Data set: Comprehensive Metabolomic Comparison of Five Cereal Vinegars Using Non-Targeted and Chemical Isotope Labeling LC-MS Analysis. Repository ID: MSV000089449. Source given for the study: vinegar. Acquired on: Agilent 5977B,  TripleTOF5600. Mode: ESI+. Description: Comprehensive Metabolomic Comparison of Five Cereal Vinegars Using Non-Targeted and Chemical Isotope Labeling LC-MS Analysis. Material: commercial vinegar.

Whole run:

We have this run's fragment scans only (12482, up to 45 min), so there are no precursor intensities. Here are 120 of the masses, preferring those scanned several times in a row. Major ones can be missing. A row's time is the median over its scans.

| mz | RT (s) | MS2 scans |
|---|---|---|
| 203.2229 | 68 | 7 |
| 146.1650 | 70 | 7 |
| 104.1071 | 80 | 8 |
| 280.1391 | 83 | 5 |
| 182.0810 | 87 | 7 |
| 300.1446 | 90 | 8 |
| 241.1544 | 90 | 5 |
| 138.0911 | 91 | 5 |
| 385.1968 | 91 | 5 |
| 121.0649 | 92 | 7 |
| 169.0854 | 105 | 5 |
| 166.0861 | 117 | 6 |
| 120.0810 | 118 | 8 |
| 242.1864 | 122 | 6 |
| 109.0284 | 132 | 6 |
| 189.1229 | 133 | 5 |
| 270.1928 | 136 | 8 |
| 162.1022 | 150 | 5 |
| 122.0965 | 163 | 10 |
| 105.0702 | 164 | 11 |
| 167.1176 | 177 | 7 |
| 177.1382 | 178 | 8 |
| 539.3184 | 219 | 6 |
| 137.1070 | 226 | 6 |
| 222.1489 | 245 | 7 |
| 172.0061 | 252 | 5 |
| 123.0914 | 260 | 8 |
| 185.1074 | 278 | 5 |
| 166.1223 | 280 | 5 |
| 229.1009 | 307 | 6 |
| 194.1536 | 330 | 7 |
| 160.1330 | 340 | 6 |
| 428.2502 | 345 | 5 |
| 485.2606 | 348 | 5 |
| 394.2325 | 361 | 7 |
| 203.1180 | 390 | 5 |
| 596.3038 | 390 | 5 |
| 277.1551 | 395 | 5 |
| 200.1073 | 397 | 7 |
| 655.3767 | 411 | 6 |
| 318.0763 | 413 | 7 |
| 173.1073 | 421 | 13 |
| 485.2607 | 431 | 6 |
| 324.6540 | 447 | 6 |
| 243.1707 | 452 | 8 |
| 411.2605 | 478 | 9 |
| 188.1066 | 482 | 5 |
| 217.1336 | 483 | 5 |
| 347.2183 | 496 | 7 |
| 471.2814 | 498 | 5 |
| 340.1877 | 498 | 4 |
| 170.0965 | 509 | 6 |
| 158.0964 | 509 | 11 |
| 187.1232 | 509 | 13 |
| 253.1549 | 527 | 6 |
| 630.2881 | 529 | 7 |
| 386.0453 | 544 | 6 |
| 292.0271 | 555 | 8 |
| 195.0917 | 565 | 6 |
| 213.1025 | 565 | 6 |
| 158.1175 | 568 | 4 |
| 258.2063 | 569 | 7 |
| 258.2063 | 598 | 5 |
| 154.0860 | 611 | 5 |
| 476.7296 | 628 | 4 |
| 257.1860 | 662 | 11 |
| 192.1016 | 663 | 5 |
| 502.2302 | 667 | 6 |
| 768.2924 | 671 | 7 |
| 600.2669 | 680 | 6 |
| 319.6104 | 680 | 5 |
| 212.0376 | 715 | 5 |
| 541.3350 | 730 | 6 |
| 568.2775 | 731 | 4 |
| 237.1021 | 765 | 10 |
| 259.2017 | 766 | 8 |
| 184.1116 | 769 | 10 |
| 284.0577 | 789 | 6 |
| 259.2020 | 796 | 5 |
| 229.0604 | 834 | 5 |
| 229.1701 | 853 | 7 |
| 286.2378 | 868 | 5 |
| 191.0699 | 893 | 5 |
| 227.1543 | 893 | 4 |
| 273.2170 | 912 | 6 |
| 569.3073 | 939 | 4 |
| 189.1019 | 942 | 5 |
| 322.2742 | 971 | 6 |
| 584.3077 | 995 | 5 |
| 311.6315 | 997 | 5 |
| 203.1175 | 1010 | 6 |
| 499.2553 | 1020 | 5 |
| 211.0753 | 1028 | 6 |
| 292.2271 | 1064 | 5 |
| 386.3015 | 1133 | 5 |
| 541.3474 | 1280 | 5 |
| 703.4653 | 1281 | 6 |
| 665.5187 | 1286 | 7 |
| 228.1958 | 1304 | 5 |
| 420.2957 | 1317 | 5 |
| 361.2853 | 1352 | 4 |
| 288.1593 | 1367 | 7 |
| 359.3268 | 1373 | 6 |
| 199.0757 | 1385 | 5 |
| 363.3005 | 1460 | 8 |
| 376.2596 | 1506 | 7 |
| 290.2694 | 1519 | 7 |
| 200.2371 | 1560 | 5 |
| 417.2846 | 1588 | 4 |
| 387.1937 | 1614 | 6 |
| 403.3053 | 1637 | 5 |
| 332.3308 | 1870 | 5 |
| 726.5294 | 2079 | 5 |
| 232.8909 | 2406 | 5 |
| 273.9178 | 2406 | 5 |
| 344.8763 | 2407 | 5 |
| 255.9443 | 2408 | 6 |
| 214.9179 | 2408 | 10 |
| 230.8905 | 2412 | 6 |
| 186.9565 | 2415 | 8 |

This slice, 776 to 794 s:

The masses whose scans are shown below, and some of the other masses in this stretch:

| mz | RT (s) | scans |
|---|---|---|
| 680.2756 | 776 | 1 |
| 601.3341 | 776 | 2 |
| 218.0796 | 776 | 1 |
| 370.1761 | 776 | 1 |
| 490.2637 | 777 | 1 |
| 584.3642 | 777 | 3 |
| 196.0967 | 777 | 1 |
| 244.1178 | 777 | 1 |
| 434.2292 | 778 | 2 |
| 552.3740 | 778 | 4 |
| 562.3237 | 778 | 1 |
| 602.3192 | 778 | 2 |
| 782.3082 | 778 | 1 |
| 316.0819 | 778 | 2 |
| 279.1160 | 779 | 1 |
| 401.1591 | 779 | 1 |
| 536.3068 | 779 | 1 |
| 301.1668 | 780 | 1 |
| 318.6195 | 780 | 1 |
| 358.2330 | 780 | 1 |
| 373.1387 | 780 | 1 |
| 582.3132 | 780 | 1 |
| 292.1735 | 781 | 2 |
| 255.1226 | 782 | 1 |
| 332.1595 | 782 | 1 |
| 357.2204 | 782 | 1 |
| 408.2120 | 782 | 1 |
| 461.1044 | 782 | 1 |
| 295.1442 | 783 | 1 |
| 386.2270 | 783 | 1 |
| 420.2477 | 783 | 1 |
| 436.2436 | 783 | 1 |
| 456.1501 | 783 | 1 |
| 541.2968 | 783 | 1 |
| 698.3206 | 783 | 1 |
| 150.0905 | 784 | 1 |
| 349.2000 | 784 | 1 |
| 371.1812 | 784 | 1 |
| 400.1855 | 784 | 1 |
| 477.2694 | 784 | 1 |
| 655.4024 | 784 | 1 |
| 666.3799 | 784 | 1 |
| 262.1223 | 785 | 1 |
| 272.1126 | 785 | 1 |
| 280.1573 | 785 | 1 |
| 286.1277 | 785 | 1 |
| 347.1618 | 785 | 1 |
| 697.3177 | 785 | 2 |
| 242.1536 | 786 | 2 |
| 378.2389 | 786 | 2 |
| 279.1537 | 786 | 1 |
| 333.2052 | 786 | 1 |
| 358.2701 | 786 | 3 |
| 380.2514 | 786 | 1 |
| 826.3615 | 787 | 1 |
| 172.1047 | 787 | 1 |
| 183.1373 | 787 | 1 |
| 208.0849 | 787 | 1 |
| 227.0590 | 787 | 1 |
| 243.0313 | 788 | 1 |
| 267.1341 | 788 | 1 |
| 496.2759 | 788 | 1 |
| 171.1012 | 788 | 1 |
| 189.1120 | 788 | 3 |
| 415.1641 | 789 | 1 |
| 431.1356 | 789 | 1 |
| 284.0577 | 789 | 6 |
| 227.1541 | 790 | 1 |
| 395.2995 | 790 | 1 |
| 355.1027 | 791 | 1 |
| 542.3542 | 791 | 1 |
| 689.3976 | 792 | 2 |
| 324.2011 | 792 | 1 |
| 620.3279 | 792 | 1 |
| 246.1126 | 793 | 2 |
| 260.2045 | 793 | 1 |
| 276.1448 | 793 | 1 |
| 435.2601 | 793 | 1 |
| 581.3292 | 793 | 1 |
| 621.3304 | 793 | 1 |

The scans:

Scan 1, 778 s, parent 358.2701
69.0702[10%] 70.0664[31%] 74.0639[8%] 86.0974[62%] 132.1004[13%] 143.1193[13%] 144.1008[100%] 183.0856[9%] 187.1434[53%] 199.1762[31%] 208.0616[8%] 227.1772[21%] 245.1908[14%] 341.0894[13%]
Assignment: The ion is C18H36N3O4+. This scan alone may not settle the call. (p = 0.97).
Peak assignments:
  69.0702 = C5H9+
  70.0664 = C4H8N+
  86.0974 = C5H12N+
  143.1193 = C7H15N2O+
  187.1434 = C9H19N2O2+
  227.1772 = C12H23N2O2+
  245.1908 = C17H25O+

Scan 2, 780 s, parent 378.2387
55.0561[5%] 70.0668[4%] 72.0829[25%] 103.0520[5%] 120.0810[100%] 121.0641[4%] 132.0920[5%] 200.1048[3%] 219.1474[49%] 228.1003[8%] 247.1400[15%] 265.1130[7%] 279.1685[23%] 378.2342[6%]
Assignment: C20H32N3O4+; most likely C20H31N3O4 as [M+H]+. No structure assigned. (p = 0.97).
Peak assignments:
  120.0810 = C8H10N+

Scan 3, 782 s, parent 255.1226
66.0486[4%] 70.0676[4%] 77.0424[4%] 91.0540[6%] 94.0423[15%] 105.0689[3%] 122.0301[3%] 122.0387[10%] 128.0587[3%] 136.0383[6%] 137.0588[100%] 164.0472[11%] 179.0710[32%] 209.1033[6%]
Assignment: Tentative composition C13H19O5+. This spectrum alone may not be enough to confirm it.

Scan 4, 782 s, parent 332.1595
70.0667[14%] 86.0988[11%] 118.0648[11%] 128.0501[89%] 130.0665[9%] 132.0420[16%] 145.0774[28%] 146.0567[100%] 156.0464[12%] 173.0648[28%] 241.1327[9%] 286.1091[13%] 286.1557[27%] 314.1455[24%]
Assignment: C17H22N3O4+; most likely C17H21N3O4 as [M+H]+. No structure assigned. This scan alone may not settle the call. (p = 0.76).
Peak assignments:
  118.0648 = C8H8N+
  128.0501 = C9H6N+
  130.0665 = C9H8N+
  145.0774 = C9H9N2+
  146.0567 = C4H8N3O3+
  241.1327 = C15H17N2O+ (C2H5NO3 lost)
  286.1091 = C16H16NO4+ (CH6N2 lost)
  286.1557 = C16H20N3O2+ (CH2O2 lost)

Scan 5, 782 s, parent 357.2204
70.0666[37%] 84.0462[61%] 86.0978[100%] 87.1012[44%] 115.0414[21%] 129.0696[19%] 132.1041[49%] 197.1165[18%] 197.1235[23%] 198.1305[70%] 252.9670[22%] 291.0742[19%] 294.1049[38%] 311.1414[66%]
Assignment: The ion is C17H30N3O5+. The selected precursor is its M+1 isotope peak.

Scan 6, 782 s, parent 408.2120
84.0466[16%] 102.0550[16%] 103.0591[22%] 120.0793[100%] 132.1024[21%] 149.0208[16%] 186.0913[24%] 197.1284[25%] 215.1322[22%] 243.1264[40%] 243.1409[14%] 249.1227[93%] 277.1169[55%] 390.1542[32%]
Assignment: C20H30N3O6+; most likely C20H29N3O6 as [M+H]+. No structure assigned. (p = 0.93). Class: Polypeptides.
Peak assignments:
  102.0550 = C4H8NO2+
  132.1024 = C6H14NO2+
  149.0208 = C3H5N2O5+
  186.0913 = C12H12NO+
  197.1284 = C10H17N2O2+
  215.1322 = C14H17NO+•
  243.1264 = C15H17NO2+•
  249.1227 = C13H17N2O3+

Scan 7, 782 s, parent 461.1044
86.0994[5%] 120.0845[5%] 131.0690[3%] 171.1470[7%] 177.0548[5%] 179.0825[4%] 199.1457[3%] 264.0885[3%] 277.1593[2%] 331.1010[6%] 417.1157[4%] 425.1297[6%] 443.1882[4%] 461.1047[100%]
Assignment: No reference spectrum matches. No formula scored well. Neutral losses: HCl to 425.1297, CO2 to 417.1157.

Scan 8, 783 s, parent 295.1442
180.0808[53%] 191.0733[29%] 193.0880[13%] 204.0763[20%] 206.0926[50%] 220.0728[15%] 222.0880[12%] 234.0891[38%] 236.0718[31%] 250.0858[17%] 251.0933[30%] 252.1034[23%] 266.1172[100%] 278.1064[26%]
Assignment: C18H19N2O2+; most likely C18H18N2O2 as [M+H]+. No structure assigned. (p = 0.91).
Candidates for C18H18N2O2 [M+H]+, with the chance of each:
  COc1ccc(C2NCCc3c2[nH]c2ccccc32)cc1O: 9%
  COc1cc(C2NCCc3c2[nH]c2ccccc32)ccc1O: 6%
  COc1ccccc1C1NCCc2c1[nH]c1ccc(O)cc21: 3%
  none of these: 82%
Peak assignments:
  180.0808 = C13H10N+
  191.0733 = C14H9N+•
  193.0880 = C14H11N+•
  236.0718 = C15H10NO2+ (C3H9N lost)
  250.0858 = C16H12NO2+ (C2H7N lost)
  251.0933 = C16H13NO2+•
  252.1034 = C16H14NO2+ (C2H5N lost)
  266.1172 = C17H16NO2+ (CH3N lost)

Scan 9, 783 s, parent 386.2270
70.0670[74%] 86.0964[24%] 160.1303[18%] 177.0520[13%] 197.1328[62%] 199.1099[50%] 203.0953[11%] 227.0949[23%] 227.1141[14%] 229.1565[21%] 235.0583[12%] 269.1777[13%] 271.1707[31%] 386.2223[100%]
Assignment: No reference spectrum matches. No formula scored well. Low-mass fragments fit 86.0964 C5H12N+. Often a marker: 86.0964 (leucine or isoleucine immonium); isomers are possible.

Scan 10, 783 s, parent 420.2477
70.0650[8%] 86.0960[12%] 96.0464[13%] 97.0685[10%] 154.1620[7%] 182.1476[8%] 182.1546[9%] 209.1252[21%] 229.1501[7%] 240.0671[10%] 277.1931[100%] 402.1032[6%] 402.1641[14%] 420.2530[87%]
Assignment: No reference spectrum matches. No formula scored well. Low-mass fragments fit 86.0960 C5H12N+, 70.0650 C4H8N+.

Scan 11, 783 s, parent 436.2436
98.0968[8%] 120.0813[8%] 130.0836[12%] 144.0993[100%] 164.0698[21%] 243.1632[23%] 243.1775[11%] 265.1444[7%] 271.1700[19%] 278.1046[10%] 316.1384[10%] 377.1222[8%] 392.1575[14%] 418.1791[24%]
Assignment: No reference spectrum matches. No formula scored well. Low-mass fragments fit 120.0813 C8H10N+, 98.0968 C6H12N+.

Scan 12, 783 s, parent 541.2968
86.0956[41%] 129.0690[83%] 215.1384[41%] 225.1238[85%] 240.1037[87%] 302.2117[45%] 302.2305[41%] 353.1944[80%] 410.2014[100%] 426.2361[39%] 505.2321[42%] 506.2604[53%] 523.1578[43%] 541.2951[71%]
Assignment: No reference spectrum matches. No formula scored well. Neutral losses: H2O + NH3 to 506.2604. Low-mass fragments fit 86.0956 C5H12N+. Often a marker: 86.0956 (leucine or isoleucine immonium); isomers are possible.

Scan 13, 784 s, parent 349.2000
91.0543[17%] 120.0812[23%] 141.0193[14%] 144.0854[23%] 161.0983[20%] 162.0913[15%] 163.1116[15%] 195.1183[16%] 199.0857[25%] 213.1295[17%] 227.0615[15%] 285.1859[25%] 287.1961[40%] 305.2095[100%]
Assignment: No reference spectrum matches. No formula scored well. Neutral losses: CH2O2 + H2O to 285.1859. Low-mass fragments fit 141.0193 C6H5O4+, 120.0812 C8H10N+, 91.0543 C7H7+. Often a marker: 120.0812 (phenylalanine immonium), 91.0543 (benzyl or tropylium); isomers are possible.

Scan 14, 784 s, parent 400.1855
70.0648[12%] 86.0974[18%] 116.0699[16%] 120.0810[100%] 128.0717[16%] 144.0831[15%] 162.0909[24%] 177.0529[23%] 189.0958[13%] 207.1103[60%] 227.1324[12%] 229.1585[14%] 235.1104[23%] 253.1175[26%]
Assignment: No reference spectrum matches. No formula scored well. Low-mass fragments fit 128.0717 C6H10NO2+, 120.0810 C8H10N+, 116.0699 C5H10NO2+, 86.0974 C5H12N+, 70.0648 C4H8N+. Often a marker: 120.0810 (phenylalanine immonium), 86.0974 (leucine or isoleucine immonium); isomers are possible.

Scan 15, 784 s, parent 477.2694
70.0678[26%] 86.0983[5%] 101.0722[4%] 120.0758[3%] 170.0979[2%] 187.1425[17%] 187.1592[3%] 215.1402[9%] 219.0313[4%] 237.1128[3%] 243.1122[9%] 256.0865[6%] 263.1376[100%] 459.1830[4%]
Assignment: C24H37N4O6+; most likely C24H36N4O6 as [M+H]+. No structure assigned. (p = 0.96).
Candidates for C24H36N4O6 [M+H]+, with the chance of each:
  CCC(C)C(NC(=O)C(N)C(C)O)C(=O)N1CCCC1C(=O)NC(Cc1ccccc1)C(=O)O (in silico): 7%
  CCC(C)C(N)C(=O)NC(C(=O)N1CCCC1C(=O)NC(Cc1ccccc1)C(=O)O)C(C)O (in silico): 3%
  none of these: 90%
Peak assignments:
  101.0722 = C4H9N2O+
  215.1402 = C10H19N2O3+
  243.1122 = C14H15N2O2+
  256.0865 = C17H10N3+

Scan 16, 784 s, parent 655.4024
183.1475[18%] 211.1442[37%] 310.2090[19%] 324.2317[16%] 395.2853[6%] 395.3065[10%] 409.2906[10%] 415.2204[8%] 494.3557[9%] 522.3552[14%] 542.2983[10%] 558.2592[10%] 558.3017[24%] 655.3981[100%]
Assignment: Tentative composition C31H55N6O9+. (p = 0.75).
Peak assignments:
  211.1442 = C11H19N2O2+
  310.2090 = C11H28N5O5+
  395.2853 = C17H39N4O6+
  395.3065 = C26H39N2O+
  415.2204 = C18H31N4O7+
  494.3557 = C22H48N5O7+
  522.3552 = C28H48N3O6+
  542.2983 = C28H40N5O6+
  558.3017 = C24H42N6O9+•
  655.3981 = C31H55N6O9+ precursor

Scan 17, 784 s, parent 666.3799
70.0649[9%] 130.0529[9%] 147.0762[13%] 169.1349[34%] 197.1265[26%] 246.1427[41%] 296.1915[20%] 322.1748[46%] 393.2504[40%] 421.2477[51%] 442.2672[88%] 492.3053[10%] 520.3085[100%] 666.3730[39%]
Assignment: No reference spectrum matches. No formula scored well. Low-mass fragments fit 169.1349 C9H17N2O+, 147.0762 C5H11N2O3+, 70.0649 C4H8N+.

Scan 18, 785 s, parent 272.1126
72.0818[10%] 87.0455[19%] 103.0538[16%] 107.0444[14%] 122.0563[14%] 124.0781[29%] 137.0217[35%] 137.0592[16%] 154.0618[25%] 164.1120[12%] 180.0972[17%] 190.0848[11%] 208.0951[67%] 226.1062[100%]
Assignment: Tentative composition C12H18NO6+. This spectrum alone may not be enough to confirm it.

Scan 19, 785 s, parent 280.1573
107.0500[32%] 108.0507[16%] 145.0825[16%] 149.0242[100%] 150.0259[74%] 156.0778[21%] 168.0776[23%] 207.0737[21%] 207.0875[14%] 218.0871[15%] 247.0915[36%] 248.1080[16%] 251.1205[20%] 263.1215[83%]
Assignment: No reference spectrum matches. No formula scored well.

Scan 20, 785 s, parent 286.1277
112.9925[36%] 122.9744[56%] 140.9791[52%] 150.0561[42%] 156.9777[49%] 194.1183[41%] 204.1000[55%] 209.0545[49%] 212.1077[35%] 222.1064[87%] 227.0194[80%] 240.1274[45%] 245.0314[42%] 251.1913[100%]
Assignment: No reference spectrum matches. No formula scored well.

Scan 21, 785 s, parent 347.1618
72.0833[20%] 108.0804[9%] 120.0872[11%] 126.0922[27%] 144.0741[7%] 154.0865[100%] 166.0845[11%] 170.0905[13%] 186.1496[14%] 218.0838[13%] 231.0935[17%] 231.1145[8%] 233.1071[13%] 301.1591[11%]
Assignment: Tentative composition C18H23N2O5+. This scan alone may not settle the call. (p = 0.83).
Peak assignments:
  108.0804 = C7H10N+
  126.0922 = C7H12NO+
  154.0865 = C8H12NO2+
  218.0838 = C15H10N2+•
  231.0935 = C16H11N2+
  231.1145 = C13H15N2O2+
  233.1071 = C16H13N2+

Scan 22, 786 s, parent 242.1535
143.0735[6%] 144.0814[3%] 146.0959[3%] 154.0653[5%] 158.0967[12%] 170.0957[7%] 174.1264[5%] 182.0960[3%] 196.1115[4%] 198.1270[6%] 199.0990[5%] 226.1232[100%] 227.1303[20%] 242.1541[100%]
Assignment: The ion is C16H20NO+. (p = 0.99).
Peak assignments:
  154.0653 = C11H8N+ (C5H12O lost)
  158.0967 = C11H12N+ (C5H8O lost)
  170.0957 = C12H12N+ (C4H8O lost)
  198.1270 = C14H16N+ (C2H4O lost)
  226.1232 = C15H16NO+ (CH4 lost)
  227.1303 = C15H17NO+•
  242.1541 = C16H20NO+ precursor

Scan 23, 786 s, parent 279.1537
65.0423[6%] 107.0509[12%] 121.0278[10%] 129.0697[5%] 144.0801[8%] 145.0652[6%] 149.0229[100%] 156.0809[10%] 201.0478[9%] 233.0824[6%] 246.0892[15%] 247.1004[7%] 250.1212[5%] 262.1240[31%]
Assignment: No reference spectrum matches. No formula scored well. Low-mass fragments fit 129.0697 C10H9+.

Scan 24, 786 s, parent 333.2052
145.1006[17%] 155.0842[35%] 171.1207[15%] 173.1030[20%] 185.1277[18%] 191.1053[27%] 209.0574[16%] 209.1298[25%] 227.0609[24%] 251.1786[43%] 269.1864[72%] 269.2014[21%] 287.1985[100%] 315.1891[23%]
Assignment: C20H29O4+; most likely C20H28O4 as [M+H]+. No structure assigned.

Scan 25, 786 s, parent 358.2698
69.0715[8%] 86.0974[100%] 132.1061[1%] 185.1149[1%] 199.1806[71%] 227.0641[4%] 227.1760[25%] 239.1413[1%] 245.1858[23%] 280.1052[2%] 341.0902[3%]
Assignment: C18H36N3O4+; most likely C18H35N3O4 as [M+H]+. No structure assigned. (p = 0.98).
Candidates for C18H35N3O4 [M+H]+, with the chance of each:
  Leu-leu-leu, CC(C)CC(N)C(=O)NC(CC(C)C)C(=O)NC(CC(C)C)C(=O)O: 15%
  Ile-Ile-Ile, CCC(C)C(N)C(=O)NC(C(=O)NC(C(=O)O)C(C)CC)C(C)CC: 4%
  none of these: 81%
Peak assignments:
  86.0974 = C5H12N+
  199.1806 = C11H23N2O+
  227.1760 = C12H23N2O2+
  245.1858 = C12H25N2O3+

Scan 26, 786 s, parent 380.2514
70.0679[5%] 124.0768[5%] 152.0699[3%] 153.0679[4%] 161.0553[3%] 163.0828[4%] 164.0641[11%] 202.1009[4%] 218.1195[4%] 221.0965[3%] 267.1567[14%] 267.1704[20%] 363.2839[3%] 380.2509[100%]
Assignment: [M+Na]+ of C18H35N3O4; a weak lead is Leu-Leu-Ile, CCC(C)C(NC(=O)C(CC(C)C)NC(=O)C(N)CC(C)C)C(=O)O or something close to it. This ion alone may not settle the call. (p = 0.51).
Peak assignments:
  124.0768 = C7H10NO+
  152.0699 = C8H10NO2+
  161.0553 = C5H9N2O4+
  267.1567 = C13H24NaO4+
  380.2509 = C18H35N3NaO4+ precursor

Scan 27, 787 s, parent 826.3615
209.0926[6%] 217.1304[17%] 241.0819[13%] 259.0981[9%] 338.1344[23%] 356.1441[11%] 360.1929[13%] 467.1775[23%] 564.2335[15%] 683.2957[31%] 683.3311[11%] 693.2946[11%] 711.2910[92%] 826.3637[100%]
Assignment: Tentative composition C38H49N11NaO9+. (p = 0.57).
Peak assignments:
  209.0926 = C10H13N2O3+
  826.3637 = C38H49N11NaO9+ precursor

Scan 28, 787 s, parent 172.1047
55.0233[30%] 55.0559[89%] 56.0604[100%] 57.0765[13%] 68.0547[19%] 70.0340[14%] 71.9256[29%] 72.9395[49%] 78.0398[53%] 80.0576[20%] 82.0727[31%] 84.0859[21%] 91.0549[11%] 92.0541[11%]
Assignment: The ion is C9H15O3+. The selected precursor is its M+1 isotope peak.

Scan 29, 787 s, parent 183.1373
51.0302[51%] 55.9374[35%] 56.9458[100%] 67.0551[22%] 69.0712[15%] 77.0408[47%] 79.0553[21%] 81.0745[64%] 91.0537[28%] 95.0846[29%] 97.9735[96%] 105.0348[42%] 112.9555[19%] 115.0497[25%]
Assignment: C11H19O2+; most likely C11H18O2 as [M+H]+. No structure assigned. Much of the strong signal is not assigned to this ion.

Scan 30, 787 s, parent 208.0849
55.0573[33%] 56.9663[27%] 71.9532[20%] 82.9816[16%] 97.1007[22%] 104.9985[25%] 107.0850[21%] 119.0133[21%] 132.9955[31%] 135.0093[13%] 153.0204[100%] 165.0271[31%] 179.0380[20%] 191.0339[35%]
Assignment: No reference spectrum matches. No formula scored well.

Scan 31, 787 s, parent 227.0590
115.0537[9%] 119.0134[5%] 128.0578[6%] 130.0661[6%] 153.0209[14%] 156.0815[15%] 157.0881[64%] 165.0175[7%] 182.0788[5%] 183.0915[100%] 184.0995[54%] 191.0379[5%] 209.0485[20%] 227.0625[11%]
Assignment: Reads as calcium adduct ion (CaC9H15O4+). This scan alone may not settle the call. (p = 0.84)

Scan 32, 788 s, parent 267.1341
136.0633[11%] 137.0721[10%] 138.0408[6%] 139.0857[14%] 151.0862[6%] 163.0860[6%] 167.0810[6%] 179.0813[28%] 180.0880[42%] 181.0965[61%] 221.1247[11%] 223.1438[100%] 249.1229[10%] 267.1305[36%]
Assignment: C13H19N2O4+; most likely C13H18N2O4 as [M+H]+. No structure assigned. (p = 0.88).
Peak assignments:
  136.0633 = C7H8N2O+•
  137.0721 = C7H9N2O+
  151.0862 = C8H11N2O+
  163.0860 = C9H11N2O+
  167.0810 = C8H11N2O2+
  179.0813 = C9H11N2O2+ (C4H8O2 lost)
  181.0965 = C9H13N2O2+ (C4H6O2 lost)
  223.1438 = C12H19N2O2+ (CO2 lost)
  249.1229 = C13H17N2O3+ (H2O lost)

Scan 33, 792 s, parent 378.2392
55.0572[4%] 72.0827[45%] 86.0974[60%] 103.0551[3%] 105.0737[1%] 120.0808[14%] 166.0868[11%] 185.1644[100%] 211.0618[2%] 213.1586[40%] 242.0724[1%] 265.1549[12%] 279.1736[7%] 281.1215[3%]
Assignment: [M+H]+ of C20H31N3O4; a weak lead is Ile-Val-Phe, CCC(C)C(N)C(=O)NC(C(=O)NC(Cc1ccccc1)C(=O)O)C(C)C or something close to it. (p = 0.53). Class: Polypeptides.
Candidates for C20H31N3O4 [M+H]+, with the chance of each:
  Ile-Val-Phe, CCC(C)C(N)C(=O)NC(C(=O)NC(Cc1ccccc1)C(=O)O)C(C)C: 26%
  Leu-Val-Phe, CC(C)CC(N)C(=O)NC(C(=O)NC(Cc1ccccc1)C(=O)O)C(C)C: 4%
  Val-Ile-Phe, CCC(C)C(NC(=O)C(N)C(C)C)C(=O)NC(Cc1ccccc1)C(=O)O: 3%
  none of these: 67%
Peak assignments:
  86.0974 = C5H12N+
  120.0808 = C8H10N+
  166.0868 = C9H12NO2+
  185.1644 = C10H21N2O+
  265.1549 = C14H21N2O3+

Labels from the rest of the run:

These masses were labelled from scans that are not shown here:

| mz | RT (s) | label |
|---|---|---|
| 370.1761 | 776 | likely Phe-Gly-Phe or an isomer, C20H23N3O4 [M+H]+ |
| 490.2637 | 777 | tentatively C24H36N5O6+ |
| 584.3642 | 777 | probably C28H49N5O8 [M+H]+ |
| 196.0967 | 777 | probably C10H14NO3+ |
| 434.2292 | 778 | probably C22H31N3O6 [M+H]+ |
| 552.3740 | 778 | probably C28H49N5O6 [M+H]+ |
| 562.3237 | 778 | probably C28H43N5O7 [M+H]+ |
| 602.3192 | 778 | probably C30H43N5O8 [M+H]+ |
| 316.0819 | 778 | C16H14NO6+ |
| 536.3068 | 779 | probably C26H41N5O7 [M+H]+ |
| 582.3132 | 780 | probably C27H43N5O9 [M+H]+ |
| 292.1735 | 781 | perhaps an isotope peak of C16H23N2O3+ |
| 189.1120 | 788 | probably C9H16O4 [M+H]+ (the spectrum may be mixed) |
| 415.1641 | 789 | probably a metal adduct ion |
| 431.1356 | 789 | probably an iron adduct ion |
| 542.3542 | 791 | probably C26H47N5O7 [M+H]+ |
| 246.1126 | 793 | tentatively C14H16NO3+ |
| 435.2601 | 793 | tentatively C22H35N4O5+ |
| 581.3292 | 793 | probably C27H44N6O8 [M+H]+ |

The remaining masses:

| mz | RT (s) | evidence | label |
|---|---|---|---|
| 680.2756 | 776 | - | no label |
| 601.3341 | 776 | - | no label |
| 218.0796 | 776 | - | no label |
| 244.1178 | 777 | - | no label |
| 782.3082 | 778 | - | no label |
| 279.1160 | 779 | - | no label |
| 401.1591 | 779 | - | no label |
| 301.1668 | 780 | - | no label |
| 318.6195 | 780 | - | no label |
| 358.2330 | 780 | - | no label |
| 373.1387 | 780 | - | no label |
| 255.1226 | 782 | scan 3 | tentatively C13H19O5+ |
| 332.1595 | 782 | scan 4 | probably C17H21N3O4 [M+H]+ |
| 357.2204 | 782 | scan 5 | perhaps an isotope peak of C17H30N3O5+ |
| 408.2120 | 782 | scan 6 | probably C20H29N3O6 [M+H]+ |
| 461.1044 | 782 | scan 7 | no label |
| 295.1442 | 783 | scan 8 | probably C18H18N2O2 [M+H]+ |
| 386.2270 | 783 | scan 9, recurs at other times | no label (perhaps background, or a peak's tail) |
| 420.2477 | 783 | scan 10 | no label |
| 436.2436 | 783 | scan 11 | no label |
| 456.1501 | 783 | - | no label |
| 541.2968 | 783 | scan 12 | no label |
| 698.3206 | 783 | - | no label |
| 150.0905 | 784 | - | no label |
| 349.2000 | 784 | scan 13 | no label |
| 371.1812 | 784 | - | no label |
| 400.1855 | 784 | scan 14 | no label |
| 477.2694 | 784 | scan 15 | probably C24H36N4O6 [M+H]+ |
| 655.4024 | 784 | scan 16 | tentatively C31H55N6O9+ |
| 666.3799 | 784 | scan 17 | no label |
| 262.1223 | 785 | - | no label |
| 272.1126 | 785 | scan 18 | tentatively C12H18NO6+ |
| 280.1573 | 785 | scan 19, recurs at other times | no label (perhaps background, or a peak's tail) |
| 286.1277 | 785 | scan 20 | no label |
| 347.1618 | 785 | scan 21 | tentatively C18H23N2O5+ |
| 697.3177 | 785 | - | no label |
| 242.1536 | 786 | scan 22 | C16H20NO+ |
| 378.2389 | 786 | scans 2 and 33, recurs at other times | tentatively Ile-Val-Phe or an isomer, C20H31N3O4 [M+H]+ (perhaps background, or a peak's tail) |
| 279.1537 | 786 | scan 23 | no label |
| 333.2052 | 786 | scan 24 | probably C20H28O4 [M+H]+ |
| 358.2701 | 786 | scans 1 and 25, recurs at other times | probably C18H35N3O4 [M+H]+ (perhaps background, or a peak's tail) |
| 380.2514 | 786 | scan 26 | tentatively Leu-Leu-Ile or an isomer, C18H35N3O4 [M+Na]+ |
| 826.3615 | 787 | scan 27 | tentatively C38H49N11NaO9+ |
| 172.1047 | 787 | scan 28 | perhaps an isotope peak of C9H15O3+ |
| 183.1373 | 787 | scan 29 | probably C11H18O2 [M+H]+ (the spectrum may be mixed) |
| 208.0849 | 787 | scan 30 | no label |
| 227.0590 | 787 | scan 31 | probably a calcium adduct ion |
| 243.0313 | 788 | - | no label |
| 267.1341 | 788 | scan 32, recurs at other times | probably C13H18N2O4 [M+H]+ (perhaps background, or a peak's tail) |
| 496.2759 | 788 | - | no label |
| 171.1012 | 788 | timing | probably [M+H-H2O]+ of the molecule that gives 189.1120 (C9H16O4) |
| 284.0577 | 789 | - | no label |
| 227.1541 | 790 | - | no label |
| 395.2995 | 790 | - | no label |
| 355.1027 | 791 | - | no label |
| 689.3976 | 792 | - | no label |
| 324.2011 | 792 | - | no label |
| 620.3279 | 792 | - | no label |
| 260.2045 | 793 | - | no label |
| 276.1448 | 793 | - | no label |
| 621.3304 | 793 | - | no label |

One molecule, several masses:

- At 788 s, 2 masses probably come from one molecule, C9H16O4: 189.1120 [M+H]+ and 171.1012 [M+H-H2O]+.